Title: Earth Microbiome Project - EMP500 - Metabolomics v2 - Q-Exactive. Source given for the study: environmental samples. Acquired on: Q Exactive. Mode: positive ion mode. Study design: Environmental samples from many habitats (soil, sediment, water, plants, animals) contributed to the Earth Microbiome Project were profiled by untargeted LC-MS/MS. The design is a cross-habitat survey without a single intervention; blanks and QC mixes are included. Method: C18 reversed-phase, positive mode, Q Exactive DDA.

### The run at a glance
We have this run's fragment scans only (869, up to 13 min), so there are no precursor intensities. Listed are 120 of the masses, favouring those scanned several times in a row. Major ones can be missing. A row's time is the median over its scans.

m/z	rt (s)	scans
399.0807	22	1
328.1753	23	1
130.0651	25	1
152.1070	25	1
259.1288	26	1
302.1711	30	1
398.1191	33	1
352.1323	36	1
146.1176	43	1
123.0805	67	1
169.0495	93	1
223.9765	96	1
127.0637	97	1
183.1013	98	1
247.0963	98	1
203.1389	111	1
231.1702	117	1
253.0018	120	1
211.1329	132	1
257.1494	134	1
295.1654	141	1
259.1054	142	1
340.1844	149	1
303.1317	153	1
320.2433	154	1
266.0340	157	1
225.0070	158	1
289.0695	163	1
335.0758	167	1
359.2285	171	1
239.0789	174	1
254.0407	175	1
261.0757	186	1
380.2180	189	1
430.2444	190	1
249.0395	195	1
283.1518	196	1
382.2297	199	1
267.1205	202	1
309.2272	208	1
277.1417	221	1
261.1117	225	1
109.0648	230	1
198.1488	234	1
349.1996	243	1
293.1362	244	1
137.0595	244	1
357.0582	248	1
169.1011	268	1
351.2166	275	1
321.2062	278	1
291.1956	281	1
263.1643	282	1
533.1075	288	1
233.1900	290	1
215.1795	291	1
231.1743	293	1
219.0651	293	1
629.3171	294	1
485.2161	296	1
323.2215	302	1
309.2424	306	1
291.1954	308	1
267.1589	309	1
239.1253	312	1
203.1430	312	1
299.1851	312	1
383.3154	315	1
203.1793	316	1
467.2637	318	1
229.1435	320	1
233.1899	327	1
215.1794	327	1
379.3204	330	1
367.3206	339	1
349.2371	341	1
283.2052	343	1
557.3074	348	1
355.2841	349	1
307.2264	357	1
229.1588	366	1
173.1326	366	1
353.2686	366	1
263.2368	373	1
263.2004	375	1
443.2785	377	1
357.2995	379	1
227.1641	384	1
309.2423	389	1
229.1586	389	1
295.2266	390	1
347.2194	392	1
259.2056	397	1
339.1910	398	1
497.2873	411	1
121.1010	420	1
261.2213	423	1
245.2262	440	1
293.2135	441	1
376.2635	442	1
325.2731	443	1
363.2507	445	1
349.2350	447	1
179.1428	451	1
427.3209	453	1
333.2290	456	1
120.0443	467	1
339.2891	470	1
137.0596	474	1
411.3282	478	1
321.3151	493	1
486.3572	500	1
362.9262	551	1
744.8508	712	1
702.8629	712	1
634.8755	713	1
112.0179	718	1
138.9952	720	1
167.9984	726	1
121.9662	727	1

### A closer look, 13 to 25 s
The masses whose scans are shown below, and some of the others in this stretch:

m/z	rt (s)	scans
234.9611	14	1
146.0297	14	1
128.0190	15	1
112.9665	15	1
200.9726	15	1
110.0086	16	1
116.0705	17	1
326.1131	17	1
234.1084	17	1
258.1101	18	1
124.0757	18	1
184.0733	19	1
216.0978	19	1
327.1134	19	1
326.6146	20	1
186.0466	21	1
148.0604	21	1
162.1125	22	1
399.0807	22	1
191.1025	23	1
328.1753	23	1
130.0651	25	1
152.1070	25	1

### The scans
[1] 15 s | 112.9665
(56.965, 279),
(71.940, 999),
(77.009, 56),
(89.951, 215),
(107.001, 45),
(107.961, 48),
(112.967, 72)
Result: Reads as inorganic or metal-containing ion.

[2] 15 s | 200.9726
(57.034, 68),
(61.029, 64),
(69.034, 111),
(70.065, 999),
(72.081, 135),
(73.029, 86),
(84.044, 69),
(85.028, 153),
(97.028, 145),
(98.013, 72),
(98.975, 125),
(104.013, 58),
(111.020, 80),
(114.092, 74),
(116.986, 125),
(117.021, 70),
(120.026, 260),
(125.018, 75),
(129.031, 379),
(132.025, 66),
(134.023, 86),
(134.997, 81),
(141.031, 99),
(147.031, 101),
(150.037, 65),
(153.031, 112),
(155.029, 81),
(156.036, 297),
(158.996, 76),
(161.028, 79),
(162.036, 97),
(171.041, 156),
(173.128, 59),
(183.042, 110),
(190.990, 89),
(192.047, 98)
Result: Reads as calcium adduct ion (CaC8H3NO3+). A better scan would help confirm this.

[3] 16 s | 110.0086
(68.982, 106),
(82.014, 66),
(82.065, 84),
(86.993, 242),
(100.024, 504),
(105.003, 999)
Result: Reads as magnesium adduct ion (MgC3H4NO2+).

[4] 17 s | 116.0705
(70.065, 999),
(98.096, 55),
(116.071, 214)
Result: [M+H]+ of C5H9NO2: Proline, O=C(O)C1CCCN1. Likely class: Carboxylic acids and derivatives.
Peaks: 70.065 = C4H8N+ pyrrolinium (proline/pyrrolidine immonium) | 116.071 = C5H10NO2+ (precursor)
Ranked candidates for C5H9NO2 [M+H]+: Proline, O=C(O)C1CCCN1: 0.91 | not listed: 0.09

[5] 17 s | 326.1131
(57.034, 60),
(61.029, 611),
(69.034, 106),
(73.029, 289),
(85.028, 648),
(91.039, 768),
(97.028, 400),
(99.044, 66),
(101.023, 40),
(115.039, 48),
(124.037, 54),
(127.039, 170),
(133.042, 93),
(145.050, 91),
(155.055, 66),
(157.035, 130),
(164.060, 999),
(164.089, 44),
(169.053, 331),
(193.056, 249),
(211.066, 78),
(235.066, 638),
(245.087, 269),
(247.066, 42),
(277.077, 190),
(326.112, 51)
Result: Neutral losses: C6H10O5 to 164.060. Low-mass fragments fit 145.050 C6H9O4+, 127.039 C6H7O3+, 99.044 C5H7O2+, 97.028 C5H5O2+, 91.039 C3H7O3+, 85.028 C4H5O2+, 73.029 C3H5O2+, 69.034 C4H5O+, 61.029 C2H5O2+, 57.034 C3H5O+.

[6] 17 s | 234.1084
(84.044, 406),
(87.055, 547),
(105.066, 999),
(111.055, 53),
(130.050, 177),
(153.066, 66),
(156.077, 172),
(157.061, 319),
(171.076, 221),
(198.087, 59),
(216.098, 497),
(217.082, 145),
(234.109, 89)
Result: Likely formula C8H15N3O5 ([M+H]+, ion C8H16N3O5+). Likely class: Carboxylic acids and derivatives.
Peaks: 84.044 = C4H6NO+ | 87.055 = C3H7N2O+ | 105.066 = C3H9N2O2+ | 111.055 = C5H7N2O+ | 130.050 = C5H8NO3+ | 153.066 = C7H9N2O2+ | 156.077 = C6H10N3O2+ loss of C2H6O3 | 157.061 = C6H9N2O3+ loss of C2H7NO2 | 171.076 = C7H11N2O3+ loss of CH5NO2 | 198.087 = C8H12N3O3+ loss of 2 H2O | 216.098 = C8H14N3O4+ loss of H2O | 217.082 = C8H13N2O5+ loss of NH3 | 234.109 = C8H16N3O5+ (precursor)
Ranked candidates for C8H15N3O5 [M+H]+: NC(CCC(=O)NNCCC(=O)O)C(=O)O (in silico): 0.09 | Serinyl-Gamma-glutamate, NC(CCC(=O)NC(=O)C(N)CO)C(=O)O: 0.08 | NCC(NC(=O)CCC(N)C(=O)O)C(=O)O: 0.03 | not listed: 0.80

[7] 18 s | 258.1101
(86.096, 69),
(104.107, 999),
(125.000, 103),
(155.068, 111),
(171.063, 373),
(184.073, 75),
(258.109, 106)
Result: The ion is C8H21NO6P+. Likely class: Glycerophospholipids.
Peaks: 86.096 = C5H12N+ | 104.107 = C5H14NO+ | 125.000 = C2H6O4P+ | 184.073 = C5H15NO4P+ loss of C3H6O2 | 258.109 = C8H21NO6P+ (precursor)

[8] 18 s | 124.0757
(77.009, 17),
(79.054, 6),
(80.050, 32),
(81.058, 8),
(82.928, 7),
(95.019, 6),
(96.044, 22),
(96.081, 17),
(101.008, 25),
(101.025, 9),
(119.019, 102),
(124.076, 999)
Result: Likely formula C7H9NO ([M+H]+, ion C7H10NO+).

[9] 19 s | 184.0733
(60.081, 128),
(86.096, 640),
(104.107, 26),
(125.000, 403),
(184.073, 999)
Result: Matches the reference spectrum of Phosphocholine. Formula C5H15NO4P, ion [M]+, structure C[N+](C)(C)CCOP(=O)(O)O. (Organonitrogen compounds).
Peaks: 60.081 = C3H10N+ protonated trimethylamine | 86.096 = C5H12N+ loss of H3PO4 | 104.107 = C5H14NO+ choline | 125.000 = C2H6O4P+ loss of C3H9N | 184.073 = C5H15NO4P+ (precursor)

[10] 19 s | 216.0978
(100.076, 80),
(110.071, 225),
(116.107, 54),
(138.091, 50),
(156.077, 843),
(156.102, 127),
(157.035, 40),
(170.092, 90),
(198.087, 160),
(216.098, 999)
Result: Elutes with scan 6, and the two masses fit one molecule, C8H15N3O5, as [M+H]+ there and [M+H-H2O]+ here. The ion is then C8H14N3O4+.
Peaks: 100.076 = C5H10NO+ | 110.071 = C5H8N3+ | 116.107 = C6H14NO+ loss of C2N2O3 | 156.077 = C6H10N3O2+ loss of C2H4O2 | 170.092 = C7H12N3O2+ loss of CH2O2 | 198.087 = C8H12N3O3+ loss of H2O | 216.098 = C8H14N3O4+ (precursor)

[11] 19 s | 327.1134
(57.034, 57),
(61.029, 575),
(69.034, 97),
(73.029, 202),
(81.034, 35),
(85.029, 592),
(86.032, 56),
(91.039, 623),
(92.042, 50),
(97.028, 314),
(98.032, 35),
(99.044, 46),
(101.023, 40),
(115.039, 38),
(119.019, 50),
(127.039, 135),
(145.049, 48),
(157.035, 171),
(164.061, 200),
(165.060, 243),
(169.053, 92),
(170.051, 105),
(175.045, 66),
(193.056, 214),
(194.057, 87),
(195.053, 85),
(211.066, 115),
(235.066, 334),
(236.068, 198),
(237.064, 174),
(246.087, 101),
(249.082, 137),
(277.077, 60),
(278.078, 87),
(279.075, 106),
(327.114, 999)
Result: Neutral losses: C6H10O5 to 165.060. Low-mass fragments fit 127.039 C6H7O3+, 115.039 C5H7O3+, 101.023 C4H5O3+, 99.044 C5H7O2+, 97.028 C5H5O2+, 91.039 C3H7O3+, 85.029 C4H5O2+, 81.034 C5H5O+, 73.029 C3H5O2+, 69.034 C4H5O+, 61.029 C2H5O2+, 57.034 C3H5O+.

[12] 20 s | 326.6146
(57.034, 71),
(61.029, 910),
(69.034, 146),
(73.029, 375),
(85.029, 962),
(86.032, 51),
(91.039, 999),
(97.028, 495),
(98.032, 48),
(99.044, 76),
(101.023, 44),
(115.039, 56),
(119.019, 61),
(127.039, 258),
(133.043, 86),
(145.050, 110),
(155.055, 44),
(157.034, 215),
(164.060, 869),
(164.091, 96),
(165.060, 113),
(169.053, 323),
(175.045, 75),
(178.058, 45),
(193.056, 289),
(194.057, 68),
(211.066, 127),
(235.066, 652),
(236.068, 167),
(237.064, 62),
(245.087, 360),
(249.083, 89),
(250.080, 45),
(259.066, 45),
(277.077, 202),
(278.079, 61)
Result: Low-mass fragments fit 115.039 C5H7O3+, 99.044 C5H7O2+, 97.028 C5H5O2+, 91.039 C3H7O3+, 85.029 C4H5O2+, 73.029 C3H5O2+, 69.034 C4H5O+, 61.029 C2H5O2+, 57.034 C3H5O+.

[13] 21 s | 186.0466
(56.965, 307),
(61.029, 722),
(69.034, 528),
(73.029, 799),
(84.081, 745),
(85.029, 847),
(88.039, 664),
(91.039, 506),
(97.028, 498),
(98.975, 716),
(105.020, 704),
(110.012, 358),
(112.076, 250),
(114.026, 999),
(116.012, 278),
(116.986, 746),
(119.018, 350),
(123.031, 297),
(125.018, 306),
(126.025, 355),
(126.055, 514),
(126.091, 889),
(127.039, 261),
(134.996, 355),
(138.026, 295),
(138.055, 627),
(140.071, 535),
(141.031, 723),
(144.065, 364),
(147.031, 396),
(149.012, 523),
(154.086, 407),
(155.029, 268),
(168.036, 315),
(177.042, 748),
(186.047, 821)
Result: Neutral losses: H2O to 168.036, C2H4O2 to 126.025. Low-mass fragments fit 140.071 C7H10NO2+, 138.055 C7H8NO2+, 126.055 C6H8NO2+, 112.076 C6H10NO+, 91.039 C3H7O3+, 88.039 C3H6NO2+.

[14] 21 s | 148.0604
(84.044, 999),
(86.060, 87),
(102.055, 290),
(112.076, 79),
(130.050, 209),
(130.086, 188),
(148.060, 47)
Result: glutamic acid, C5H9NO4, [M+H]+, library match (level 2). SMILES NC(CCC(=O)O)C(=O)O. Class: Carboxylic acids and derivatives.
Peaks: 84.044 = C4H6NO+ loss of CH2O2 + H2O | 102.055 = C4H8NO2+ loss of CH2O2 | 130.050 = C5H8NO3+ loss of H2O | 148.060 = C5H10NO4+ (precursor)

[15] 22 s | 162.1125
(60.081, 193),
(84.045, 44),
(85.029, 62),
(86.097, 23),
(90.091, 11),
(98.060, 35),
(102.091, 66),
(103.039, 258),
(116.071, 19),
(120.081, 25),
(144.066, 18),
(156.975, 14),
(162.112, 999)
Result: The ion is C7H16NO3+.
Peaks: 60.081 = C3H10N+ | 84.045 = C4H6NO+ | 85.029 = C4H5O2+ | 86.097 = C5H12N+ loss of C2H4O3 | 90.091 = C4H12NO+ loss of C3H4O2 | 98.060 = C5H8NO+ | 102.091 = C5H12NO+ loss of C2H4O2 | 103.039 = C4H7O3+ loss of C3H9N | 116.071 = C5H10NO2+ loss of C2H6O | 162.112 = C7H16NO3+ (precursor)

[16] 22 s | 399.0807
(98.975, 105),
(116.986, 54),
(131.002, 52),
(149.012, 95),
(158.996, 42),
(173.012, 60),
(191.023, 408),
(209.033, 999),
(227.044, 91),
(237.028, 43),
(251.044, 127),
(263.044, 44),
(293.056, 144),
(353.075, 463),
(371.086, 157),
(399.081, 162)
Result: Reads as metal adduct ion.

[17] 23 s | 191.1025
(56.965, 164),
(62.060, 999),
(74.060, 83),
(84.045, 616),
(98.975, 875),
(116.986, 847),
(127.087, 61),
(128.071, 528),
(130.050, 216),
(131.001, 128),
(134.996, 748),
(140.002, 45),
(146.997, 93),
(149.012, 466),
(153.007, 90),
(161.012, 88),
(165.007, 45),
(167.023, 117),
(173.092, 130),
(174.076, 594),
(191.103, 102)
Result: Likely formula C7H14N2O4 ([M+H]+, ion C7H15N2O4+). Much of the strong signal is not assigned to this ion.

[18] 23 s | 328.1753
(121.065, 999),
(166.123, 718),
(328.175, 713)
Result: [M+H]+ of C16H25NO6; probably CN(C)CCc1ccc(OC2OC(CO)C(O)C(O)C2O)cc1 or a near isomer. Likely class: Organooxygen compounds.
Peaks: 121.065 = C8H9O+ | 166.123 = C10H16NO+ | 328.175 = C16H26NO6+ (precursor)

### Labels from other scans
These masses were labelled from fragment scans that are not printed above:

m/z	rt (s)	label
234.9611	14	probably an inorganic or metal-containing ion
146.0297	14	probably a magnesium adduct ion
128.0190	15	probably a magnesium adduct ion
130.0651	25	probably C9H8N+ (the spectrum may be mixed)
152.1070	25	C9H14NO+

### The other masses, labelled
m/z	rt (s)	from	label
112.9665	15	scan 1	probably an inorganic or metal-containing ion
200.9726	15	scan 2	probably a calcium adduct ion
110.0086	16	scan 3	probably a magnesium adduct ion
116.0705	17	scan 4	Proline, C5H9NO2 [M+H]+
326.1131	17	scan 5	not assigned
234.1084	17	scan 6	probably C8H15N3O5 [M+H]+
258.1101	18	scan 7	C8H21NO6P+
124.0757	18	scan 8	probably C7H9NO [M+H]+
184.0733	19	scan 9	putatively Phosphocholine, C5H15NO4P [M]+
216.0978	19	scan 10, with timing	probably [M+H-H2O]+ of the molecule that gives 234.1084 (C8H15N3O5)
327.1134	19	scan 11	not assigned
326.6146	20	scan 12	not assigned
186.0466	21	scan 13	not assigned
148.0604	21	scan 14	putatively glutamic acid, C5H9NO4 [M+H]+
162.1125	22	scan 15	C7H16NO3+
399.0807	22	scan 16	probably a metal adduct ion
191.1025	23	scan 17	probably C7H14N2O4 [M+H]+ (the spectrum may be mixed)
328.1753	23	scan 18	likely CN(C)CCc1ccc(OC2OC(CO)C(O)C(O)C2O)cc1 or an isomer, C16H25NO6 [M+H]+

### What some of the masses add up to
- At 17 s, 2 masses probably come from one molecule, C8H15N3O5: 234.1084 [M+H]+ and 216.0978 [M+H-H2O]+.